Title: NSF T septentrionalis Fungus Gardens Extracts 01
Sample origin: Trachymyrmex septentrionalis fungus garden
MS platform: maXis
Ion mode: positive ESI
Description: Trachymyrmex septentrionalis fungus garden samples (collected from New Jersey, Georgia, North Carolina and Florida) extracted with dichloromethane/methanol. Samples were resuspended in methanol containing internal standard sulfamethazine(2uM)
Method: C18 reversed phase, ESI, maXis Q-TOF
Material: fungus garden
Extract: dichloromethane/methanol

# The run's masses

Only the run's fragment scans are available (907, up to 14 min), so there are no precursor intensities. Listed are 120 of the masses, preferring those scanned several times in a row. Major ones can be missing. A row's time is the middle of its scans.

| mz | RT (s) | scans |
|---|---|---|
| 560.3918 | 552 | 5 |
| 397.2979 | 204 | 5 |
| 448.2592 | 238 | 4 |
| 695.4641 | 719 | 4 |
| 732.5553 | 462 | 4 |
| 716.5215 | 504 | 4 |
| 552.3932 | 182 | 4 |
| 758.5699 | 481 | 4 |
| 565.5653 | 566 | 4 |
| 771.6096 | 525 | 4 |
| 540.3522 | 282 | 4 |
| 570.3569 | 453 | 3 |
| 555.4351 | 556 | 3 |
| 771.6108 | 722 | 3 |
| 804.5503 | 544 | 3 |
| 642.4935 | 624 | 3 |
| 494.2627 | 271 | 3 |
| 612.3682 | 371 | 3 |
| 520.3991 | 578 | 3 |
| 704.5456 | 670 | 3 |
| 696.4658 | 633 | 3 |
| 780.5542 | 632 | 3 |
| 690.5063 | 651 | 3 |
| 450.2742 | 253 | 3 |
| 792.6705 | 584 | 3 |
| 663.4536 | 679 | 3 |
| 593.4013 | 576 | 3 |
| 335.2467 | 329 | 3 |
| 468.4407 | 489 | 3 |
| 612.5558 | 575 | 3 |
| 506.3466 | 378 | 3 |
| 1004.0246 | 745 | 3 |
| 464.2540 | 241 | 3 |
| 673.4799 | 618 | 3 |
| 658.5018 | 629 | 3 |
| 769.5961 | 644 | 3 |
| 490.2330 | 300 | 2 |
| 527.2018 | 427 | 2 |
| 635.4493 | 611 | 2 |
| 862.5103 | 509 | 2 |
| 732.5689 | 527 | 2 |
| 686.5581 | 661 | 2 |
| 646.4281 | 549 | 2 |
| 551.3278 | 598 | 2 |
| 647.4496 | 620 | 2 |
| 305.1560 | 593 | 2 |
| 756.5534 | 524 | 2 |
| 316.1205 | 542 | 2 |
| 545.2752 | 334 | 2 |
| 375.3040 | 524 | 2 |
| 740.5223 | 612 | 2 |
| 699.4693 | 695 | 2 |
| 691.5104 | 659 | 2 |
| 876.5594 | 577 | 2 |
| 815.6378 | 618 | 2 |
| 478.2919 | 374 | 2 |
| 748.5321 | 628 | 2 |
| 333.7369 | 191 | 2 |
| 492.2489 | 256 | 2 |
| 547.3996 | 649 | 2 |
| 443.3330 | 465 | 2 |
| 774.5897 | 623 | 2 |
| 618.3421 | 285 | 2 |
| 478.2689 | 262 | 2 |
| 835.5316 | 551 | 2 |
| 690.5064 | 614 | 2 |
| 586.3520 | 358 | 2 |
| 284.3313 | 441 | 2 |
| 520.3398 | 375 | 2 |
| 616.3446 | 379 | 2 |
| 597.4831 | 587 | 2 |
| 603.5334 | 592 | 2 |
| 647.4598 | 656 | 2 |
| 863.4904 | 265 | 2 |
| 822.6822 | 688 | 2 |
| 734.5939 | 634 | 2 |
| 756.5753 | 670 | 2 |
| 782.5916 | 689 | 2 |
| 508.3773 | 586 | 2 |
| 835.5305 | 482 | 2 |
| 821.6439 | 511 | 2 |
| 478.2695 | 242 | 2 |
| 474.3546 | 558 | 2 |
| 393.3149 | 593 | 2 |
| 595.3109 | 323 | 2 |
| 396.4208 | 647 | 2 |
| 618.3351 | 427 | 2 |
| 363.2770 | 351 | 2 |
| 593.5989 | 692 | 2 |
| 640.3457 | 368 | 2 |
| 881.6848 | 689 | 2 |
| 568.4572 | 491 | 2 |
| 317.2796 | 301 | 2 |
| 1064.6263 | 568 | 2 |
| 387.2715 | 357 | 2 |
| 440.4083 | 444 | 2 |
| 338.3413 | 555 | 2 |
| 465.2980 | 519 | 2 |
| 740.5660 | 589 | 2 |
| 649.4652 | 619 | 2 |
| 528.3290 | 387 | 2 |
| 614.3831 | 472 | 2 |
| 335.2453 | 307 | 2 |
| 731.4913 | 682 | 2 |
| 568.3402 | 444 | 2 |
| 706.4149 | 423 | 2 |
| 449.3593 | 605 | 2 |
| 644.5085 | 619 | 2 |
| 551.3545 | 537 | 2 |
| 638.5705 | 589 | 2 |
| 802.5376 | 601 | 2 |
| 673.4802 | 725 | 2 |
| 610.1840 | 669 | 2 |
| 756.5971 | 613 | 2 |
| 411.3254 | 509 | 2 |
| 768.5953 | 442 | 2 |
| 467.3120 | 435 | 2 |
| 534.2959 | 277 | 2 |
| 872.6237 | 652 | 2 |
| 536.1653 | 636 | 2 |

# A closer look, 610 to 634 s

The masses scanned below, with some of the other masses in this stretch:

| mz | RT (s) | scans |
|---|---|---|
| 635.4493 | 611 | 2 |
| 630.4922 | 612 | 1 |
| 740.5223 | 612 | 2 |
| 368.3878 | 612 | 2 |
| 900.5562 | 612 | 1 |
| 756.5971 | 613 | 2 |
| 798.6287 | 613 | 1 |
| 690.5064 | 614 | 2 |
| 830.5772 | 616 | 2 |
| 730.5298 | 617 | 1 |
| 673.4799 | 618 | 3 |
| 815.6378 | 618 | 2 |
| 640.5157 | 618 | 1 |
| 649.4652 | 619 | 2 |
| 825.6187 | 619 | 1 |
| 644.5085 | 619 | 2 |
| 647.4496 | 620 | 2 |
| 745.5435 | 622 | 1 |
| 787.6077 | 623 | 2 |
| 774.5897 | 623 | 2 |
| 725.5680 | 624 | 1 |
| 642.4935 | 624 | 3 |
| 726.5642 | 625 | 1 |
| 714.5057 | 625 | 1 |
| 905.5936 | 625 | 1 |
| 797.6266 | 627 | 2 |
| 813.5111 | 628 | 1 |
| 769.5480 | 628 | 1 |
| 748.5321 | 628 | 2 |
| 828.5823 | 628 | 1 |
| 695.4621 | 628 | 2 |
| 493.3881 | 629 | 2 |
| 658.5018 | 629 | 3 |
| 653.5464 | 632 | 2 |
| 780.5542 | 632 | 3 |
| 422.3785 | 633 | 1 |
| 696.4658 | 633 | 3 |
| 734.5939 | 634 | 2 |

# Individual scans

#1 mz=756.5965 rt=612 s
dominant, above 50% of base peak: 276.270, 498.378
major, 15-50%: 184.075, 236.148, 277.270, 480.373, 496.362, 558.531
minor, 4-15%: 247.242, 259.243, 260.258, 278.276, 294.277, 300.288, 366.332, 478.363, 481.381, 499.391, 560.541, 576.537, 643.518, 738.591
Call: C43H82NO9+; most likely C43H81NO9 as [M+H]+. No structure assigned.
Peak assignments:
184.075 = C12H10NO+
236.148 = C10H22NO5+
247.242 = C18H31+
259.243 = C19H31+
260.258 = C15H34NO2+
276.270 = C19H34N+
300.288 = C18H38NO2+
496.362 = C28H50NO6+
498.378 = C28H52NO6+
560.541 = C37H70NO2+
576.537 = C37H70NO3+
738.591 = C43H80NO8+

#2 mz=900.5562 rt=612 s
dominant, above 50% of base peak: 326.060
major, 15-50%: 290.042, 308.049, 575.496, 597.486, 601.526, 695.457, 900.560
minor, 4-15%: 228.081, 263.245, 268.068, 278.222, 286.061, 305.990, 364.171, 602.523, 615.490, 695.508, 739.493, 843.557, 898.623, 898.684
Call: Composition C45H84NNaO13P+; not identified further. A better scan would help confirm this.

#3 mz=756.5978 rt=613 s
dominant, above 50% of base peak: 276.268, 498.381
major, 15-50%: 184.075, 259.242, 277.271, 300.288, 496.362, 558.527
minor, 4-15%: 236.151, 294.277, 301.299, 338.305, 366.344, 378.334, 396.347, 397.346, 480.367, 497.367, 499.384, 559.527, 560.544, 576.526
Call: C43H82NO9+; most likely C43H81NO9 as [M+H]+. No structure assigned.
Peak assignments:
259.242 = C19H31+
276.268 = C19H34N+
338.305 = C21H40NO2+
378.334 = C24H44NO2+
396.347 = C24H46NO3+
397.346 = C28H45O+
480.367 = C28H50NO5+
496.362 = C28H50NO6+
498.381 = C28H52NO6+
558.527 = C37H68NO2+

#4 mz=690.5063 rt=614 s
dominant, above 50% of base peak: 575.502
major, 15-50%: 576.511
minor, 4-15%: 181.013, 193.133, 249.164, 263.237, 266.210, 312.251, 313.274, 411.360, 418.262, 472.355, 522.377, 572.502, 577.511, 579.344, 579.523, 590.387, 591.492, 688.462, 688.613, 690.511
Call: Composition C37H73NO8P+; not identified further.
Peak assignments:
181.013 = C8H5O5+
249.164 = C19H21+
263.237 = C18H31O+
313.274 = C19H37O3+
472.355 = C26H51NO4P+
576.511 = C33H71NO4P+
690.511 = C37H73NO8P+ (precursor)

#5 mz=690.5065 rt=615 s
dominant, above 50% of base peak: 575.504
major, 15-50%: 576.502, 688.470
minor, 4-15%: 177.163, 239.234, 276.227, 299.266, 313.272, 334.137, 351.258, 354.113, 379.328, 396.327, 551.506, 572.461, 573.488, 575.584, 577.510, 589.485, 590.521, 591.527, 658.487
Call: Composition C37H73NO8P+; not identified further.
Peak assignments:
177.163 = C13H21+
313.272 = C19H37O3+
551.506 = C35H67O4+

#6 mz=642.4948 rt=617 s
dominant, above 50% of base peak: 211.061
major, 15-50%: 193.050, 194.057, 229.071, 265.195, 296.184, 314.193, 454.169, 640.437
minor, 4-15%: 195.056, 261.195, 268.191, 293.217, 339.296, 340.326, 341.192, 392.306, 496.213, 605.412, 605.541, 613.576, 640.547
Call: Best ion formula, uncertain: C36H68NO8+. This ion alone may not settle the call.

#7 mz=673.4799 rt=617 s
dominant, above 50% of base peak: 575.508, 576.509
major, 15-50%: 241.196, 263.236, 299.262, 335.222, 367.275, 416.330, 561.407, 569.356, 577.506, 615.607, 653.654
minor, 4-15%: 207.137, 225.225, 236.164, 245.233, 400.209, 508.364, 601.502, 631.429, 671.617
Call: Composition C37H70O8P+; not identified further.

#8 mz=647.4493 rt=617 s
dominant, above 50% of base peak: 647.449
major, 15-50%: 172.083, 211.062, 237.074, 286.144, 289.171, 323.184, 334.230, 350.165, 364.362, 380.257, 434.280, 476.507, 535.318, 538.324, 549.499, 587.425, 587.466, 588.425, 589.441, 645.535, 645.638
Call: Best ion formula, uncertain: C36H64NaO8+. A better scan would help confirm this.

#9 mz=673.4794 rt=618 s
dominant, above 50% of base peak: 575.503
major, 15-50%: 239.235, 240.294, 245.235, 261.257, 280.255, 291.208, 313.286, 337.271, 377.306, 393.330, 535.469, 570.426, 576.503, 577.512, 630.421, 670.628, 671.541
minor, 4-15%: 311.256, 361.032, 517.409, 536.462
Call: C37H70O8P+; most likely C37H69O8P as [M+H]+. No structure assigned.

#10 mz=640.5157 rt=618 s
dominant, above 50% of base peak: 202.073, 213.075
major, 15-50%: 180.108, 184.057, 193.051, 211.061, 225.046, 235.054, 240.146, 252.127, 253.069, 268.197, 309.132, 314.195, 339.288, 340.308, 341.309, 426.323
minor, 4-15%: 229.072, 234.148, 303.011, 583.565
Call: Best ion formula, uncertain: C37H70NO7+. A better scan would help confirm this.

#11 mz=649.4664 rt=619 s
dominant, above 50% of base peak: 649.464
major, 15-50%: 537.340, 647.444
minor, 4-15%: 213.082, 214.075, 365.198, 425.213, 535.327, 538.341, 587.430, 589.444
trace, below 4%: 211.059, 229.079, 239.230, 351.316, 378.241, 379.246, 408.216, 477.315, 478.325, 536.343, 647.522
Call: Best ion formula, uncertain: C36H66NaO8+. This ion alone may not settle the call.

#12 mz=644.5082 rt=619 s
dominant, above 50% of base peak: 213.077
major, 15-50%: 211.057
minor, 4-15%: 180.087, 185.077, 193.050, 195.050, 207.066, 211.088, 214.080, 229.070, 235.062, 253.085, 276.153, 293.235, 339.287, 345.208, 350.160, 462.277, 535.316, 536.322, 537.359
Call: Best ion formula, uncertain: C36H70NO8+. A better scan would help confirm this.

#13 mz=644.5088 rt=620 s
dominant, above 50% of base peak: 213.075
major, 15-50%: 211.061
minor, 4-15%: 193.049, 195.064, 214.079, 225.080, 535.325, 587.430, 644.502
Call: Best ion formula, uncertain: C36H70NO8+. A better scan would help confirm this.
Peak assignments:
193.049 = C10H9O4+
211.061 = C10H11O5+
213.075 = C10H13O5+
644.502 = C36H70NO8+ (precursor)

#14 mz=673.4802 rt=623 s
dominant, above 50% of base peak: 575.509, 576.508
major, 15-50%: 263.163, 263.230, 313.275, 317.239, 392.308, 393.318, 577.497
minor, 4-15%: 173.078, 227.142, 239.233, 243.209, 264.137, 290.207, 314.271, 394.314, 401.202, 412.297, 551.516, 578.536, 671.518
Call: Composition C37H70O8P+; not identified further. A better scan would help confirm this.

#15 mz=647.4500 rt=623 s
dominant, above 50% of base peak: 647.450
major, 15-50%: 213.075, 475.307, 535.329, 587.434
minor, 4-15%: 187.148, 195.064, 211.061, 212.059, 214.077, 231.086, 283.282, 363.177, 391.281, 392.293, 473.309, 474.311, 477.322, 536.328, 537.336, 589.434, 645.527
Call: Best ion formula, uncertain: C36H64NaO8+. A better scan would help confirm this.

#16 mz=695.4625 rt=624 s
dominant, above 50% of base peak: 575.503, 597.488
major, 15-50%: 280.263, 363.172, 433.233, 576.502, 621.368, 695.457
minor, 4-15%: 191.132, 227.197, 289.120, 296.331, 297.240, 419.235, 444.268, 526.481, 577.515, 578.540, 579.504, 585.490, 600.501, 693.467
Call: Composition C37H69NaO8P+; not identified further.

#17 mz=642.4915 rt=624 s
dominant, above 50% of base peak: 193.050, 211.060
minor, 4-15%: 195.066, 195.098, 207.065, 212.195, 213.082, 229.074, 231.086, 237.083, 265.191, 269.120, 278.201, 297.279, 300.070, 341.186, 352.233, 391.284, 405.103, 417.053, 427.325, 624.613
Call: Best ion formula, uncertain: C36H68NO8+. This ion alone may not settle the call.
Peak assignments:
193.050 = C10H9O4+
207.065 = C11H11O4+
211.060 = C10H11O5+
231.086 = C10H15O6+
297.279 = C19H37O2+
352.233 = C16H34NO7+

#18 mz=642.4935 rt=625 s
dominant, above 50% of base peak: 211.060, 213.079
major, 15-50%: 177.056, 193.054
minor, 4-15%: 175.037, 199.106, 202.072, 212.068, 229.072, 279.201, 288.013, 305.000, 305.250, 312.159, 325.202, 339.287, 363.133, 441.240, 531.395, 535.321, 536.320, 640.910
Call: Best ion formula, uncertain: C36H68NO8+. This ion alone may not settle the call.
Peak assignments:
177.056 = C13H7N+•
211.060 = C10H11O5+
212.068 = C10H12O5+•
213.079 = C13H11NO2+•
312.159 = C19H22NO3+
325.202 = C18H29O5+

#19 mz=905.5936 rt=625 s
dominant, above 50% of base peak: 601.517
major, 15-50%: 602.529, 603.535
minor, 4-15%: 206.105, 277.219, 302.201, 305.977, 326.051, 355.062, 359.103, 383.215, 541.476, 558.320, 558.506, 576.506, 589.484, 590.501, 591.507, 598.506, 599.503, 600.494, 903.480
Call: Best ion formula, uncertain: C47H87NO13P+. What was isolated is the M+1 isotope of that ion.

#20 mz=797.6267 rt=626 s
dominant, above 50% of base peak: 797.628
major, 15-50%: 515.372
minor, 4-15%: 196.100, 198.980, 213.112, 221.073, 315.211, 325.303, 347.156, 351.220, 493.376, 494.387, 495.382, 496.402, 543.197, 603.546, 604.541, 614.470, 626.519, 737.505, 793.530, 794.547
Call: Best ion formula, uncertain: C48H86NaO7+. This ion alone may not settle the call.

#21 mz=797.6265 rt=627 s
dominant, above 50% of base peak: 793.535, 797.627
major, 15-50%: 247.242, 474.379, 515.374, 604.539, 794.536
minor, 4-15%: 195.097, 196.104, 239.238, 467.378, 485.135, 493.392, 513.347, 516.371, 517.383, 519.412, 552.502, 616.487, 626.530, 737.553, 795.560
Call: Best ion formula, uncertain: C48H86NaO7+. This ion alone may not settle the call.

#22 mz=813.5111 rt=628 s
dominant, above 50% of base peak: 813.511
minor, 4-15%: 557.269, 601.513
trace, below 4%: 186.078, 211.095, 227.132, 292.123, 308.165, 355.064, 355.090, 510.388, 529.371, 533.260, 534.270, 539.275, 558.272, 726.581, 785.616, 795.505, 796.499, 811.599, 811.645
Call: Best ion formula, uncertain: C45H74NaO11+.

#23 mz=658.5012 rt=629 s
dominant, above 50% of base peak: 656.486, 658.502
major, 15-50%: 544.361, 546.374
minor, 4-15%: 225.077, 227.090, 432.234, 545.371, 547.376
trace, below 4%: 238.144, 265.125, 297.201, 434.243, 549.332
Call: Best ion formula, uncertain: C38H69NNaO6+. This ion alone may not settle the call.

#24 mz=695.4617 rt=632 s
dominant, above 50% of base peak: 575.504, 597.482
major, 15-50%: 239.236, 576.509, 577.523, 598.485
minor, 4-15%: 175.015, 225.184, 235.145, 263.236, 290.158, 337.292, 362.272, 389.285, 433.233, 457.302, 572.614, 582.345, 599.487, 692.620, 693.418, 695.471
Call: C37H69NaO8P+; most likely C37H69O8P as [M+Na]+. No structure assigned.
Peak assignments:
225.184 = C14H25O2+
239.236 = C16H31O+
263.236 = C18H31O+
597.482 = C37H66NaO4+

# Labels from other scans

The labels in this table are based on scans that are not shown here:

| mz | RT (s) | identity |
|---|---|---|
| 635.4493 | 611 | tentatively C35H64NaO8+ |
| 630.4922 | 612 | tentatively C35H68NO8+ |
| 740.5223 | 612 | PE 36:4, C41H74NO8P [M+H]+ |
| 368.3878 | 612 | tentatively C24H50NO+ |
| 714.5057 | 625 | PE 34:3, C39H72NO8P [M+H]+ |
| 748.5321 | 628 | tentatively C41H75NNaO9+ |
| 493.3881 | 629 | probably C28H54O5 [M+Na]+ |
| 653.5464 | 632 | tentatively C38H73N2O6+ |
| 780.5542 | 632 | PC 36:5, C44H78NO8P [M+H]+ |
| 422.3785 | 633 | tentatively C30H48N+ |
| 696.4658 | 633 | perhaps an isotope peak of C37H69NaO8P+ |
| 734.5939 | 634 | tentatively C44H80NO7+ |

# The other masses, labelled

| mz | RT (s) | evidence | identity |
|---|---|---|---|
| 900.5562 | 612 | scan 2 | probably C45H84NNaO13P+ |
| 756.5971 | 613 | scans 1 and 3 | probably C43H81NO9 [M+H]+ |
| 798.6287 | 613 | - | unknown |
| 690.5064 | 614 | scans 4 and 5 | C37H73NO8P+ |
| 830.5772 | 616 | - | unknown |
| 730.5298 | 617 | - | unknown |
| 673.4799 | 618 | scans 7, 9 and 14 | probably C37H69O8P [M+H]+ |
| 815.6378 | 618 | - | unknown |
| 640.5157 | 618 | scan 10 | tentatively C37H70NO7+ |
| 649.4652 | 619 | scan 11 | tentatively C36H66NaO8+ |
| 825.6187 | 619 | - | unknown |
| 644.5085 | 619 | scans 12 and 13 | tentatively C36H70NO8+ |
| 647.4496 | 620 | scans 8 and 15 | tentatively C36H64NaO8+ |
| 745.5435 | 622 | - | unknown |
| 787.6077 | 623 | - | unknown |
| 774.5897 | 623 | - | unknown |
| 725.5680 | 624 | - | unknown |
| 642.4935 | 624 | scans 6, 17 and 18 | tentatively C36H68NO8+ |
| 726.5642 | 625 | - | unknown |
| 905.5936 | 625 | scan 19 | perhaps an isotope peak of C47H87NO13P+ |
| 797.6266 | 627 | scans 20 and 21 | tentatively C48H86NaO7+ |
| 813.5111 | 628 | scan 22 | tentatively C45H74NaO11+ |
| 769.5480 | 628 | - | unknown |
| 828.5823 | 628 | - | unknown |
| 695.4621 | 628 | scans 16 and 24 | probably C37H69O8P [M+Na]+ |
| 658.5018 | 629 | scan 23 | tentatively C38H69NNaO6+ |